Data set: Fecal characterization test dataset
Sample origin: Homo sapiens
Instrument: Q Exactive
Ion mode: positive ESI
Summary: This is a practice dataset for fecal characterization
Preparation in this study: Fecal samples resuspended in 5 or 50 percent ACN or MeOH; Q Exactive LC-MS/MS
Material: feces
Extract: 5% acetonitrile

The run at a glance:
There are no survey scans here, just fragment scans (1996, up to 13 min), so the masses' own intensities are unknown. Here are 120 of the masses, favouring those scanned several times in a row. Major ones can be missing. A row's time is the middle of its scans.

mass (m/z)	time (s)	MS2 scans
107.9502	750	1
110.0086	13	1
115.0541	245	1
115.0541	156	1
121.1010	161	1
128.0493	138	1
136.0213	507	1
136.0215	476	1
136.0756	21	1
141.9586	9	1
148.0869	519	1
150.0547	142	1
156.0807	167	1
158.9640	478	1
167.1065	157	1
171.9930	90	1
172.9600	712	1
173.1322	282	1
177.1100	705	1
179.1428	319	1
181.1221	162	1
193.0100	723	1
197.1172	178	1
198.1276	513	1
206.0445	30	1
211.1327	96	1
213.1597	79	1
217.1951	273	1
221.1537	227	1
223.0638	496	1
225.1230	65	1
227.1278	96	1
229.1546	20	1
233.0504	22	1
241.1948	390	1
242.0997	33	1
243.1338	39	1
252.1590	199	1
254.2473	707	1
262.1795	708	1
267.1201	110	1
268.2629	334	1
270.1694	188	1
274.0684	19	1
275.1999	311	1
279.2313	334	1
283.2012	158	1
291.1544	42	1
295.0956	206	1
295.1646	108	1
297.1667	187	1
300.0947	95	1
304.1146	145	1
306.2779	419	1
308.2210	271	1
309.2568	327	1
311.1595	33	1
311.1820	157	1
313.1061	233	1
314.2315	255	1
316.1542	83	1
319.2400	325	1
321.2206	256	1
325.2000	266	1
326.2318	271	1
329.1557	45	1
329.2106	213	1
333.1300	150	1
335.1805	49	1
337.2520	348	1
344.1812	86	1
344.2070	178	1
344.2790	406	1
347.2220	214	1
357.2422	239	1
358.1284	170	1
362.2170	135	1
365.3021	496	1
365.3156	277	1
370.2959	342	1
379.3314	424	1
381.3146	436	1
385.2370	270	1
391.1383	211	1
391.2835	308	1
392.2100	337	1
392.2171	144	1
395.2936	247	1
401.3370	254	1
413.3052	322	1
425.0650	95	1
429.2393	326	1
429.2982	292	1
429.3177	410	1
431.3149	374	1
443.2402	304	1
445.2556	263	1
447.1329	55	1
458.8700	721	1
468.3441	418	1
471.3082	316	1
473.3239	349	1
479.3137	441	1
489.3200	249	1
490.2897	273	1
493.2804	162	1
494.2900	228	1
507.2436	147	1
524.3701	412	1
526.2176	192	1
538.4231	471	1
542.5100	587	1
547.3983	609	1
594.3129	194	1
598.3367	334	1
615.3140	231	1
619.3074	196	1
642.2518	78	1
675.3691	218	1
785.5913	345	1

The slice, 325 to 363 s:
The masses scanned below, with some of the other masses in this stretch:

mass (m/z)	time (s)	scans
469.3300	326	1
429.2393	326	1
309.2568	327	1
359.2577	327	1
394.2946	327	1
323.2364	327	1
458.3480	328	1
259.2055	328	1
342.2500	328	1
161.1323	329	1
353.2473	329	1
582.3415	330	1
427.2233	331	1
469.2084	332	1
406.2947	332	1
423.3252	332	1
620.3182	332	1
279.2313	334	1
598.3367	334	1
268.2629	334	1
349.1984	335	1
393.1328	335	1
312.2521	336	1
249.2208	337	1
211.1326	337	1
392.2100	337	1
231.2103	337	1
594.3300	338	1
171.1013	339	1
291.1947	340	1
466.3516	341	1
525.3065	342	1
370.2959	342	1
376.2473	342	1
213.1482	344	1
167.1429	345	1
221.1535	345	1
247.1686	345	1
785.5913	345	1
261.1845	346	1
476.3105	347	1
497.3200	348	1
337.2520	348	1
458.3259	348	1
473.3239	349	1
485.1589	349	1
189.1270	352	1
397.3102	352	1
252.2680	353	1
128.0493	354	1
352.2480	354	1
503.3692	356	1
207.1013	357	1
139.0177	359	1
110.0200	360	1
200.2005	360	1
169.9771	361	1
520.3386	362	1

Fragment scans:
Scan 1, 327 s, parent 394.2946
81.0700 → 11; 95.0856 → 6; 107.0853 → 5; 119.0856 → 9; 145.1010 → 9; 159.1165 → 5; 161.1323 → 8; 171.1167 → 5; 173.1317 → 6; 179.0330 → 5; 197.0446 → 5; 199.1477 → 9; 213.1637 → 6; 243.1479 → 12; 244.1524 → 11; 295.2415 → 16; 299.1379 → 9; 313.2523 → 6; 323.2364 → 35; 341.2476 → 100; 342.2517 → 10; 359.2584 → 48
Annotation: Ion C23H40NO4+, likely [M+NH4]+ of C23H36O4; structure open.
Possible structures for C23H36O4 [M+NH4]+ (probability): Nor-3k, 7a-COOH, CC(CC(=O)O)C1CCC2C3C(O)CC4CC(=O)CCC4(C)C3CCC12C, p=9% | CC(CC(=O)O)C1CCC2C3CC(O)C4CC(=O)CCC4(C)C3CCC12C, p=8% | not listed, p=83%
Assigned peaks: 81.0700 C6H9+ | 95.0856 C7H11+ | 107.0853 C8H11+ | 119.0856 C9H11+ | 145.1010 C11H13+ | 159.1165 C12H15+ | 161.1323 C12H17+ | 171.1167 C13H15+ | 173.1317 C13H17+ | 179.0330 C9H7O4+ | 199.1477 C15H19+ | 213.1637 C16H21+ | 295.2415 C22H31+ | 313.2523 C22H33O+ | 323.2364 C23H31O+ | 341.2476 C23H33O2+ (loss of 2 H2O + NH3) | 359.2584 C23H35O3+ (loss of H2O + NH3)

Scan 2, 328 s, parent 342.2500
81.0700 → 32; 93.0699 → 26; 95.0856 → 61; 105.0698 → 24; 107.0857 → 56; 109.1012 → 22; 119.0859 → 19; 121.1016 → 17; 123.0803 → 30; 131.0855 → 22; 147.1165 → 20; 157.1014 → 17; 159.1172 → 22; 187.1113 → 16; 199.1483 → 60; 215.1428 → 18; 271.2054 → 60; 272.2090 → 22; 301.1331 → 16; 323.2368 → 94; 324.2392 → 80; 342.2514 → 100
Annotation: Composition C23H33O2+; not identified further. What was isolated is the M+1 isotope of that ion.

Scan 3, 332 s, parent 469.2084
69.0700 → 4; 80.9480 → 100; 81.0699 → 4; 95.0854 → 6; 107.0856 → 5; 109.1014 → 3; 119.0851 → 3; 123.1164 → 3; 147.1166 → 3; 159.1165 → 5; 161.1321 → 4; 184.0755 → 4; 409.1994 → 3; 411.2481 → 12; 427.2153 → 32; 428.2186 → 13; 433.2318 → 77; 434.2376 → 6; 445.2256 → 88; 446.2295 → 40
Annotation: Mass differences fit HCl to 433.2318. Fragments with one fitting formula: 95.0854 C7H11+. No confident formula. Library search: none.

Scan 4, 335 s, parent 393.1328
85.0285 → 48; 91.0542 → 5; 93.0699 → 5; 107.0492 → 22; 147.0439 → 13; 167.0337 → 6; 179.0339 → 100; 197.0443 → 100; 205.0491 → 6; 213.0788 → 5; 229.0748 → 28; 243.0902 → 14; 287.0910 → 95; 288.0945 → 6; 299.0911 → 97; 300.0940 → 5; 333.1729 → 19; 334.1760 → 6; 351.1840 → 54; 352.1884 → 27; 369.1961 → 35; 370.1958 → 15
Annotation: Ion C23H21O6+, likely [M+H]+ of C23H20O6; structure open.
Possible structures for C23H20O6 [M+H]+ (probability): Methylphelligrin B, COc1cc(O)c2c(c1Cc1ccccc1O)OC(c1ccc(O)cc1)CC2=O, p=7% | methylphelligrin A, COc1cc2c(c(O)c1Cc1ccccc1O)C(=O)CC(c1ccc(O)cc1)O2, p=7% | COc1cc(O)c(Cc2ccccc2O)c(O)c1C(=O)C=Cc1ccc(O)cc1, p=7% | COc1cc(O)c(Cc2ccccc2O)c2c1C(=O)CC(c1ccc(O)cc1)O2 (in silico), p=5% | not listed, p=74%
Assigned peaks: 85.0285 C4H5O2+ | 91.0542 C7H7+ | 93.0699 C7H9+ | 107.0492 C7H7O+ | 147.0439 C9H7O2+ | 167.0337 C8H7O4+ | 179.0339 C9H7O4+ | 197.0443 C9H9O5+ (loss of C14H12O) | 205.0491 C11H9O4+ (loss of C12H12O2) | 287.0910 C16H15O5+ (loss of C7H6O) | 299.0911 C17H15O5+ (loss of C6H6O)

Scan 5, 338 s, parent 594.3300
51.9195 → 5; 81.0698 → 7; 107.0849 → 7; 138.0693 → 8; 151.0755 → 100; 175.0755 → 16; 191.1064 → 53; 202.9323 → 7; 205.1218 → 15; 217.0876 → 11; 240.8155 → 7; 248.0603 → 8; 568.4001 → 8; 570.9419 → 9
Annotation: Fragments with one fitting formula: 107.0849 C8H11+, 81.0698 C6H9+. Formula candidates: C28H52NO10S+ 0.30. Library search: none.

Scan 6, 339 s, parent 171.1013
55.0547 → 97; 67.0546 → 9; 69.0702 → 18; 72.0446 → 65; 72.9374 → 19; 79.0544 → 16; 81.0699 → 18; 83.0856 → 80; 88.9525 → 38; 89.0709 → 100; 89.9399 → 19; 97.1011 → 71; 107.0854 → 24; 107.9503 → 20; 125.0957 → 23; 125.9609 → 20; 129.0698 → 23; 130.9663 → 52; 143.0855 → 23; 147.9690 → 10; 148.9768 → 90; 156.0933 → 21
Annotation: Ion formula probably C9H15O3+. This spectrum alone may not be enough to confirm it.

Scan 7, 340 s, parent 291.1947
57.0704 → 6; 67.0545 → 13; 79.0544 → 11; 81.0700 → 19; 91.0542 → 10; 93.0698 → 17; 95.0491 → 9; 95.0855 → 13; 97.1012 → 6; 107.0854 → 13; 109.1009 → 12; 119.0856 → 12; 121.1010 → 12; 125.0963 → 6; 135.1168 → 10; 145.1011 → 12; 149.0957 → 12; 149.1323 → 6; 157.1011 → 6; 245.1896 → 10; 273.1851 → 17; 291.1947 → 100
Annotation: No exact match. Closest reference: FA 18:4;O ([M+H-H2O]+ 275.2006), shifted by +15.9949 (+O). 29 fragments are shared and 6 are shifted. Ion formula C18H27O3+. Reads as an extra oxygen (hydroxylated or oxidized form). The link is tentative.
Assigned peaks: 67.0545 C5H7+ | 79.0544 C6H7+ | 81.0700 C6H9+ | 91.0542 C7H7+ | 93.0698 C7H9+ (loss of C11H18O3) | 95.0491 C6H7O+ (loss of C12H20O2) | 95.0855 C7H11+ (loss of C11H16O3) | 97.1012 C7H13+ (loss of C11H14O3) | 107.0854 C8H11+ (loss of C10H16O3) | 109.1009 C8H13+ (loss of C10H14O3) | 119.0856 C9H11+ (loss of C9H16O3) | 121.1010 C9H13+ (loss of C9H14O3) | 125.0963 C8H13O+ (loss of C10H14O2) | 135.1168 C10H15+ (loss of C8H12O3) | 145.1011 C11H13+ (loss of C7H14O3) | 149.0957 C10H13O+ (loss of C8H14O2) | 157.1011 C12H13+ (loss of C6H14O3) | 245.1896 C17H25O+ (loss of CH2O2) | 273.1851 C18H25O2+ (loss of H2O) | 291.1947 C18H27O3+ (precursor)

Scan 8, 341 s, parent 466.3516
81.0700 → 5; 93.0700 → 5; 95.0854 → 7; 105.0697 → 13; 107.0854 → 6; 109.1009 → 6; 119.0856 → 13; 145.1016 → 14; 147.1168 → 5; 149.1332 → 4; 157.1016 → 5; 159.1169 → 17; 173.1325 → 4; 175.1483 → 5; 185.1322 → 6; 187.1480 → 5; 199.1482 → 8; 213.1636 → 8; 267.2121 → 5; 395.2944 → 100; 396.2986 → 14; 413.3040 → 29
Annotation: Composition C27H48NO5+; not identified further. Likely class: Steroids and steroid derivatives.
Assigned peaks: 81.0700 C6H9+ | 93.0700 C7H9+ | 95.0854 C7H11+ | 105.0697 C8H9+ | 107.0854 C8H11+ | 109.1009 C8H13+ | 119.0856 C9H11+ | 145.1016 C11H13+ | 147.1168 C11H15+ | 149.1332 C11H17+ | 157.1016 C12H13+ | 159.1169 C12H15+ | 173.1325 C13H17+ | 175.1483 C13H19+ | 185.1322 C14H17+ | 187.1480 C14H19+ | 199.1482 C15H19+ | 213.1636 C16H21+ | 395.2944 C27H39O2+ | 413.3040 C27H41O3+ (loss of 2 H2O + NH3)

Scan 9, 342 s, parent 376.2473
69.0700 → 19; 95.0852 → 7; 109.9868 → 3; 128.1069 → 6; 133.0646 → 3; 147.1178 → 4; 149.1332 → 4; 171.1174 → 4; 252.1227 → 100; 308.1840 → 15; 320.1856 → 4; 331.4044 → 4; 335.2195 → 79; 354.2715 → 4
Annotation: Composition C22H34NO4+; not identified further.
Assigned peaks: 69.0700 C5H9+ | 95.0852 C7H11+ | 128.1069 C7H14NO+ | 149.1332 C11H17+ | 171.1174 C13H15+ | 252.1227 C13H18NO4+ (loss of C9H16)

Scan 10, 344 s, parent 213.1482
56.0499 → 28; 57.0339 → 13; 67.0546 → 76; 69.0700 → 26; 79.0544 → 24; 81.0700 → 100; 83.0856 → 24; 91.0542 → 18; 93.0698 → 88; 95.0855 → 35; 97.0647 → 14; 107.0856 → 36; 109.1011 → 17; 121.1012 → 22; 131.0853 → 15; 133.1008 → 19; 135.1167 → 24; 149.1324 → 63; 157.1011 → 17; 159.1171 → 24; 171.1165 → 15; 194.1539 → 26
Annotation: Composition C12H21O3+; not identified further.
Assigned peaks: 57.0339 C3H5O+ (loss of C9H16O2) | 67.0546 C5H7+ (loss of C7H14O3) | 69.0700 C5H9+ (loss of C7H12O3) | 79.0544 C6H7+ (loss of C6H14O3) | 81.0700 C6H9+ (loss of C6H12O3) | 83.0856 C6H11+ (loss of C6H10O3) | 91.0542 C7H7+ | 93.0698 C7H9+ (loss of C5H12O3) | 95.0855 C7H11+ (loss of C5H10O3) | 97.0647 C6H9O+ (loss of C6H12O2) | 107.0856 C8H11+ (loss of C4H10O3) | 109.1011 C8H13+ (loss of C4H8O3) | 121.1012 C9H13+ (loss of C3H8O3) | 131.0853 C10H11+ | 133.1008 C10H13+ | 135.1167 C10H15+ (loss of C2H6O3) | 149.1324 C11H17+ (loss of CH2O2 + H2O) | 159.1171 C12H15+ (loss of 3 H2O)

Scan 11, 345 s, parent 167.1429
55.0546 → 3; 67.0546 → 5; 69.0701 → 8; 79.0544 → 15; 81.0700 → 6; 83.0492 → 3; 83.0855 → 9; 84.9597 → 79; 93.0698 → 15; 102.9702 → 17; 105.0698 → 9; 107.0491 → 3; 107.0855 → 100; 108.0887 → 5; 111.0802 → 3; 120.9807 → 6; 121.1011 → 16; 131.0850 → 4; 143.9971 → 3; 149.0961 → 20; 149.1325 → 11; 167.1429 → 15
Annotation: Composition C11H19O+; not identified further.
Assigned peaks: 67.0546 C5H7+ (loss of C6H12O) | 69.0701 C5H9+ (loss of C6H10O) | 79.0544 C6H7+ (loss of C5H12O) | 81.0700 C6H9+ (loss of C5H10O) | 83.0855 C6H11+ (loss of C5H8O) | 93.0698 C7H9+ (loss of C4H10O) | 105.0698 C8H9+ | 107.0855 C8H11+ (loss of C3H8O) | 121.1011 C9H13+ (loss of C2H6O) | 149.1325 C11H17+ (loss of H2O) | 167.1429 C11H19O+ (precursor)

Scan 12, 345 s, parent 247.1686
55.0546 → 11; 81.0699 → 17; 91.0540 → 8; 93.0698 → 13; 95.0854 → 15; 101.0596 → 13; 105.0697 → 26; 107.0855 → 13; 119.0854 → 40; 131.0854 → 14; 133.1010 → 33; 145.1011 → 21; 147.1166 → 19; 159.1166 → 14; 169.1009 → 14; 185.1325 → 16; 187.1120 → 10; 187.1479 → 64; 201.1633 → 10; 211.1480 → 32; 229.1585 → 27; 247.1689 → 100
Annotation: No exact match. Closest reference: 7-methylidene-10-oxo-4-propan-2-ylundec-5-enoic acid, C=C(C=CC(CCC(=O)O)C(C)C)CCC(C)=O ([M+H-H2O]+ 235.1693), shifted by +12.0000 (+C). 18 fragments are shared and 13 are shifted. That gives C16H23O2+. Treat the relationship as a lead only.
Assigned peaks: 55.0546 C4H7+ (loss of C12H16O2) | 81.0699 C6H9+ (loss of C10H14O2) | 91.0540 C7H7+ (loss of C9H16O2) | 93.0698 C7H9+ (loss of C9H14O2) | 95.0854 C7H11+ (loss of C9H12O2) | 101.0596 C5H9O2+ (loss of C11H14) | 105.0697 C8H9+ (loss of C8H14O2) | 107.0855 C8H11+ (loss of C8H12O2) | 119.0854 C9H11+ (loss of C7H12O2) | 131.0854 C10H11+ (loss of C6H12O2) | 133.1010 C10H13+ (loss of C6H10O2) | 145.1011 C11H13+ (loss of C5H10O2) | 147.1166 C11H15+ (loss of C5H8O2) | 159.1166 C12H15+ (loss of C4H8O2) | 169.1009 C13H13+ | 185.1325 C14H17+ (loss of C2H6O2) | 187.1120 C13H15O+ (loss of C3H8O) | 187.1479 C14H19+ (loss of C2H4O2) | 211.1480 C16H19+ (loss of 2 H2O) | 229.1585 C16H21O+ (loss of H2O) | 247.1689 C16H23O2+ (precursor)

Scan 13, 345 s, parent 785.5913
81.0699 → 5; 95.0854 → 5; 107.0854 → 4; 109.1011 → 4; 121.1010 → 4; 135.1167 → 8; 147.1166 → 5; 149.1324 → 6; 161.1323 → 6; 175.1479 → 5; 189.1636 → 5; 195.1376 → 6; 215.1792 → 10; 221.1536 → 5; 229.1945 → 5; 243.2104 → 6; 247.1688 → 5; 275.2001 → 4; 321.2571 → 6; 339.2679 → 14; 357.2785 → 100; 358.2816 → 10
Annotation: Composition C48H81O8+; not identified further. Likely class: Steroids and steroid derivatives.
Assigned peaks: 81.0699 C6H9+ | 95.0854 C7H11+ | 109.1011 C8H13+ | 121.1010 C9H13+ | 135.1167 C10H15+ | 147.1166 C11H15+ | 149.1324 C11H17+ | 161.1323 C12H17+ | 175.1479 C13H19+ | 189.1636 C14H21+ | 195.1376 C12H19O2+ | 215.1792 C16H23+ | 221.1536 C14H21O2+ | 229.1945 C17H25+ | 243.2104 C18H27+ | 247.1688 C16H23O2+ | 275.2001 C18H27O2+ | 321.2571 C24H33+ | 339.2679 C24H35O+ | 357.2785 C24H37O2+

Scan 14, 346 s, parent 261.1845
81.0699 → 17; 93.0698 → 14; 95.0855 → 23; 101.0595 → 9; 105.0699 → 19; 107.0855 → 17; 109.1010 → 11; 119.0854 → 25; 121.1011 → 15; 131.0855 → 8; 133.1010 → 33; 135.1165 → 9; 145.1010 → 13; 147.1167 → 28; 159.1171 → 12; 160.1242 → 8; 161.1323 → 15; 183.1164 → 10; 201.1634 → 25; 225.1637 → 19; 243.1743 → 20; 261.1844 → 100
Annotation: Composition C17H25O2+; not identified further. May be an in-source fragment.
Assigned peaks: 81.0699 C6H9+ (loss of C11H16O2) | 93.0698 C7H9+ (loss of C10H16O2) | 95.0855 C7H11+ (loss of C10H14O2) | 101.0595 C5H9O2+ (loss of C12H16) | 105.0699 C8H9+ (loss of C9H16O2) | 107.0855 C8H11+ (loss of C9H14O2) | 109.1010 C8H13+ (loss of C9H12O2) | 119.0854 C9H11+ (loss of C8H14O2) | 121.1011 C9H13+ (loss of C8H12O2) | 131.0855 C10H11+ (loss of C7H14O2) | 133.1010 C10H13+ (loss of C7H12O2) | 135.1165 C10H15+ (loss of C7H10O2) | 145.1010 C11H13+ (loss of C6H12O2) | 147.1167 C11H15+ (loss of C6H10O2) | 159.1171 C12H15+ (loss of C5H10O2) | 160.1242 C12H16+• | 161.1323 C12H17+ (loss of C5H8O2) | 183.1164 C14H15+ | 201.1634 C15H21+ (loss of C2H4O2) | 225.1637 C17H21+ (loss of 2 H2O) | 243.1743 C17H23O+ (loss of H2O) | 261.1844 C17H25O2+ (precursor)

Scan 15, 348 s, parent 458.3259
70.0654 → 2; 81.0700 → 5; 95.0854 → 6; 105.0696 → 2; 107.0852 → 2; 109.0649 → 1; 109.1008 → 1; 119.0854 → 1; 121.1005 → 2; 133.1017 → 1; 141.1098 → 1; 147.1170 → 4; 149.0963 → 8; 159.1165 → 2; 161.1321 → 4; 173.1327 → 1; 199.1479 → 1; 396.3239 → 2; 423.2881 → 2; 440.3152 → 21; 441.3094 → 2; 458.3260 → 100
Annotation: Composition C28H44NO4+; not identified further.
Assigned peaks: 70.0654 C4H8N+ | 81.0700 C6H9+ | 95.0854 C7H11+ | 105.0696 C8H9+ | 107.0852 C8H11+ | 109.0649 C7H9O+ | 109.1008 C8H13+ | 119.0854 C9H11+ | 121.1005 C9H13+ | 133.1017 C10H13+ | 147.1170 C11H15+ | 149.0963 C10H13O+ | 159.1165 C12H15+ | 161.1321 C12H17+ | 173.1327 C13H17+ | 199.1479 C15H19+ | 423.2881 C28H39O3+ (loss of H2O + NH3) | 440.3152 C28H42NO3+ (loss of H2O) | 458.3260 C28H44NO4+ (precursor)

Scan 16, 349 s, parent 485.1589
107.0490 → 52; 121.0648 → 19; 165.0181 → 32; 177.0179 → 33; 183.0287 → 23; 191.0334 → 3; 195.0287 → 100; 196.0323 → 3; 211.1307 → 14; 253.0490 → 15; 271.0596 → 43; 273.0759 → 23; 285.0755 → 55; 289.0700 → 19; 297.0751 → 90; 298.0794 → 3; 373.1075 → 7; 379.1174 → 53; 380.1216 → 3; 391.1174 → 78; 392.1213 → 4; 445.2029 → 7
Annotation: Ion C29H25O7+, likely [M+H]+ of C29H24O7; structure open.
Assigned peaks: 107.0490 C7H7O+ | 121.0648 C8H9O+ | 165.0181 C8H5O4+ | 177.0179 C9H5O4+ | 183.0287 C8H7O5+ | 195.0287 C9H7O5+ | 253.0490 C15H9O4+ | 271.0596 C15H11O5+ | 273.0759 C15H13O5+ | 285.0755 C16H13O5+ | 289.0700 C15H13O6+ (loss of C14H12O) | 297.0751 C17H13O5+ (loss of C12H12O2) | 373.1075 C23H17O5+ (loss of C6H8O2) | 379.1174 C22H19O6+ (loss of C7H6O) | 391.1174 C23H19O6+ (loss of C6H6O)

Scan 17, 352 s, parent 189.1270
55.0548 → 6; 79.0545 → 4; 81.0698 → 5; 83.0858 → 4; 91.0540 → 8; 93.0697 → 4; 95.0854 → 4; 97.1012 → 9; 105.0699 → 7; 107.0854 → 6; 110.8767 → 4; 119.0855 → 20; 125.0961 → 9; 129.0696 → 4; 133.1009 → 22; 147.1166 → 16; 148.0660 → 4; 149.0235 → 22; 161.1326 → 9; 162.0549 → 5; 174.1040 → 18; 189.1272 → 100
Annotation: Composition C13H17O+; not identified further.
Assigned peaks: 55.0548 C4H7+ (loss of C9H10O) | 79.0545 C6H7+ (loss of C7H10O) | 81.0698 C6H9+ (loss of C7H8O) | 83.0858 C6H11+ (loss of C7H6O) | 91.0540 C7H7+ (loss of C6H10O) | 93.0697 C7H9+ (loss of C6H8O) | 95.0854 C7H11+ (loss of C6H6O) | 97.1012 C7H13+ (loss of C6H4O) | 105.0699 C8H9+ (loss of C5H8O) | 107.0854 C8H11+ (loss of C5H6O) | 119.0855 C9H11+ (loss of C4H6O) | 125.0961 C8H13O+ (loss of C5H4) | 129.0696 C10H9+ (loss of C3H8O) | 133.1009 C10H13+ (loss of C3H4O) | 147.1166 C11H15+ (loss of C2H2O) | 161.1326 C12H17+ (loss of CO) | 174.1040 C12H14O+• | 189.1272 C13H17O+ (precursor)

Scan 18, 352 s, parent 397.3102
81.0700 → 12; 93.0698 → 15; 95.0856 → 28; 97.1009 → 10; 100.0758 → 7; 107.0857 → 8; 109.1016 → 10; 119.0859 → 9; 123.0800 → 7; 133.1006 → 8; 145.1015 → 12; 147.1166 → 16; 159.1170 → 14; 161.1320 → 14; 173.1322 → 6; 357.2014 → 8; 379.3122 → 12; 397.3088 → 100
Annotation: Composition C27H41O2+; not identified further. Likely class: Steroids and steroid derivatives.
Possible structures (probability): CC(CCCC(C)C1CCC2C3=CC=C4CC(O)CCC4(C)C3CCC21C)C(=O)O as [M+H-H2O]+, p=14% | 3beta,7alpha-Dihydroxy-5-cholestenoate, CC(CCCC(C)C1CCC2C3C(O)C=C4CC(O)CCC4(C)C3CCC12C)C(=O)O as [M+H-2H2O]+, p=8% | not listed, p=78%
Assigned peaks: 81.0700 C6H9+ | 93.0698 C7H9+ | 95.0856 C7H11+ | 97.1009 C7H13+ | 107.0857 C8H11+ | 109.1016 C8H13+ | 119.0859 C9H11+ | 123.0800 C8H11O+ | 133.1006 C10H13+ | 145.1015 C11H13+ | 147.1166 C11H15+ | 159.1170 C12H15+ | 161.1320 C12H17+ | 173.1322 C13H17+ | 397.3088 C27H41O2+ (precursor)

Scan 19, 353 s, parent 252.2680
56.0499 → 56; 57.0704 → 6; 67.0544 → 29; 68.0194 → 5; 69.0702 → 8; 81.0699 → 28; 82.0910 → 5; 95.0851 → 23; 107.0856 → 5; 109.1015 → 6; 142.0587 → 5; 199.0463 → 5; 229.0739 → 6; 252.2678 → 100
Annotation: Composition C17H34N+; not identified further.
Assigned peaks: 56.0499 C3H6N+ (loss of C14H28) | 57.0704 C4H9+ (loss of C13H25N) | 67.0544 C5H7+ (loss of C12H27N) | 69.0702 C5H9+ (loss of C12H25N) | 81.0699 C6H9+ (loss of C11H25N) | 95.0851 C7H11+ (loss of C10H23N) | 107.0856 C8H11+ | 109.1015 C8H13+ (loss of C9H21N) | 252.2678 C17H34N+ (precursor)

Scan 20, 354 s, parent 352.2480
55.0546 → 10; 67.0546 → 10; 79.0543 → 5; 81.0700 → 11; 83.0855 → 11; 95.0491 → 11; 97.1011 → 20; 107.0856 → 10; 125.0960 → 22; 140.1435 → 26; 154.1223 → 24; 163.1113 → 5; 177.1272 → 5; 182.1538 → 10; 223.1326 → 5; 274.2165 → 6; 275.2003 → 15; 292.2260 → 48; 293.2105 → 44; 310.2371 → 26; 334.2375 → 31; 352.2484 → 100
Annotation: Composition C20H34NO4+; not identified further.
Assigned peaks: 55.0546 C4H7+ | 67.0546 C5H7+ | 79.0543 C6H7+ | 81.0700 C6H9+ | 83.0855 C6H11+ | 95.0491 C6H7O+ | 97.1011 C7H13+ | 107.0856 C8H11+ | 125.0960 C8H13O+ | 140.1435 C9H18N+ | 154.1223 C9H16NO+ (loss of C11H18O3) | 163.1113 C11H15O+ (loss of C9H19NO3) | 177.1272 C12H17O+ (loss of C8H17NO3) | 182.1538 C11H20NO+ (loss of C9H14O3) | 223.1326 C13H19O3+ (loss of C7H15NO) | 274.2165 C18H28NO+ (loss of C2H6O3) | 275.2003 C18H27O2+ (loss of C2H7NO2) | 292.2260 C18H30NO2+ (loss of C2H4O2) | 293.2105 C18H29O3+ (loss of C2H5NO) | 310.2371 C18H32NO3+ (loss of C2H2O) | 334.2375 C20H32NO3+ (loss of H2O) | 352.2484 C20H34NO4+ (precursor)

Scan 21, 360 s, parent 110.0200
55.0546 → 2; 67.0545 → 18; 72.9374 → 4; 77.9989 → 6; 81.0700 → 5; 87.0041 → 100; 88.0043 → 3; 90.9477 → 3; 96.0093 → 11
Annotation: No confident formula. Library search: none.

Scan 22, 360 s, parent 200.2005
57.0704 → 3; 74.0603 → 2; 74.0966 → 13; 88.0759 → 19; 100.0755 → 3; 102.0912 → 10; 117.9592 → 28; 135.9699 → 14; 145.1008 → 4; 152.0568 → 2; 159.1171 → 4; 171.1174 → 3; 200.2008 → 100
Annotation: Ion C12H26NO+, likely [M+H]+ of C12H25NO; structure open.

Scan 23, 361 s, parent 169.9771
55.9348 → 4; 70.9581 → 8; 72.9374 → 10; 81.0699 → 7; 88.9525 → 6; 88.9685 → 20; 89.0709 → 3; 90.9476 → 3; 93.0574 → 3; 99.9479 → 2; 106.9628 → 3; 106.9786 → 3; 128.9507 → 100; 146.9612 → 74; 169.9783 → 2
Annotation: Likely inorganic or metal-containing ion.

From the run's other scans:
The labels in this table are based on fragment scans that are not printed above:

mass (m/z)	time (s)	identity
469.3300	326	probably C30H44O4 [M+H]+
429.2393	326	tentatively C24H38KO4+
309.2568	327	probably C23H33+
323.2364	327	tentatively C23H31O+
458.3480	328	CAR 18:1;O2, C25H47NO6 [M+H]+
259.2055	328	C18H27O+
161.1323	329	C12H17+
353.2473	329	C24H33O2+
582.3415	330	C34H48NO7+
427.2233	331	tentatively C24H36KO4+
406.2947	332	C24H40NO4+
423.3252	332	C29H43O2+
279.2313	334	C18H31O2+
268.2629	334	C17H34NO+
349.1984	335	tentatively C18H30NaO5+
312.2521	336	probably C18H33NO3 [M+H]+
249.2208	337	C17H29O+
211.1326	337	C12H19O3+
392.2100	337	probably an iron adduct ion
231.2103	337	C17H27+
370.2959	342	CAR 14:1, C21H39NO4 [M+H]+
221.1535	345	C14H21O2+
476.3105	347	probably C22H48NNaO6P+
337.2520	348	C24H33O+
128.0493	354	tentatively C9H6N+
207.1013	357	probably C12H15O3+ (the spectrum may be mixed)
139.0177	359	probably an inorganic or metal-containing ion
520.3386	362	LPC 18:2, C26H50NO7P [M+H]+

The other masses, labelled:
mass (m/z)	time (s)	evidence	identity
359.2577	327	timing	probably [M+H-H2O]+ of the molecule that gives 394.2946 (C23H36O4)
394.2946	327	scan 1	probably C23H36O4 [M+NH4]+
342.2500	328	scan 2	perhaps an isotope peak of C23H33O2+
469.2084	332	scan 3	unknown
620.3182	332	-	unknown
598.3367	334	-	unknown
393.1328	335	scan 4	probably C23H20O6 [M+H]+
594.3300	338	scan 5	unknown
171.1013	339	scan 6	tentatively C9H15O3+
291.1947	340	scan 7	C18H27O3+
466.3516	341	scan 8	C27H48NO5+
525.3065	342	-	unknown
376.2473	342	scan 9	C22H34NO4+
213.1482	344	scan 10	C12H21O3+
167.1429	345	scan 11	C11H19O+
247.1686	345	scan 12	C16H23O2+
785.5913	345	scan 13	C48H81O8+
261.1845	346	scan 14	C17H25O2+
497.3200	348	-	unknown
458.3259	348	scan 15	C28H44NO4+
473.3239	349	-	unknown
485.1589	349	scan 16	probably C29H24O7 [M+H]+
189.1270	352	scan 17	C13H17O+
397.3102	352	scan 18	C27H41O2+
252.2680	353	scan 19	C17H34N+
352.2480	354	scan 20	C20H34NO4+
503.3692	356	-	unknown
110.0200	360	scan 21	unknown
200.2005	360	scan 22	probably C12H25NO [M+H]+
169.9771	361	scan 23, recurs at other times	probably an inorganic or metal-containing ion (perhaps background, or a peak's tail)

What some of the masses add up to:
- At 327 s, 2 masses probably come from one molecule, C23H36O4: 394.2946 [M+NH4]+ and 359.2577 [M+H-H2O]+.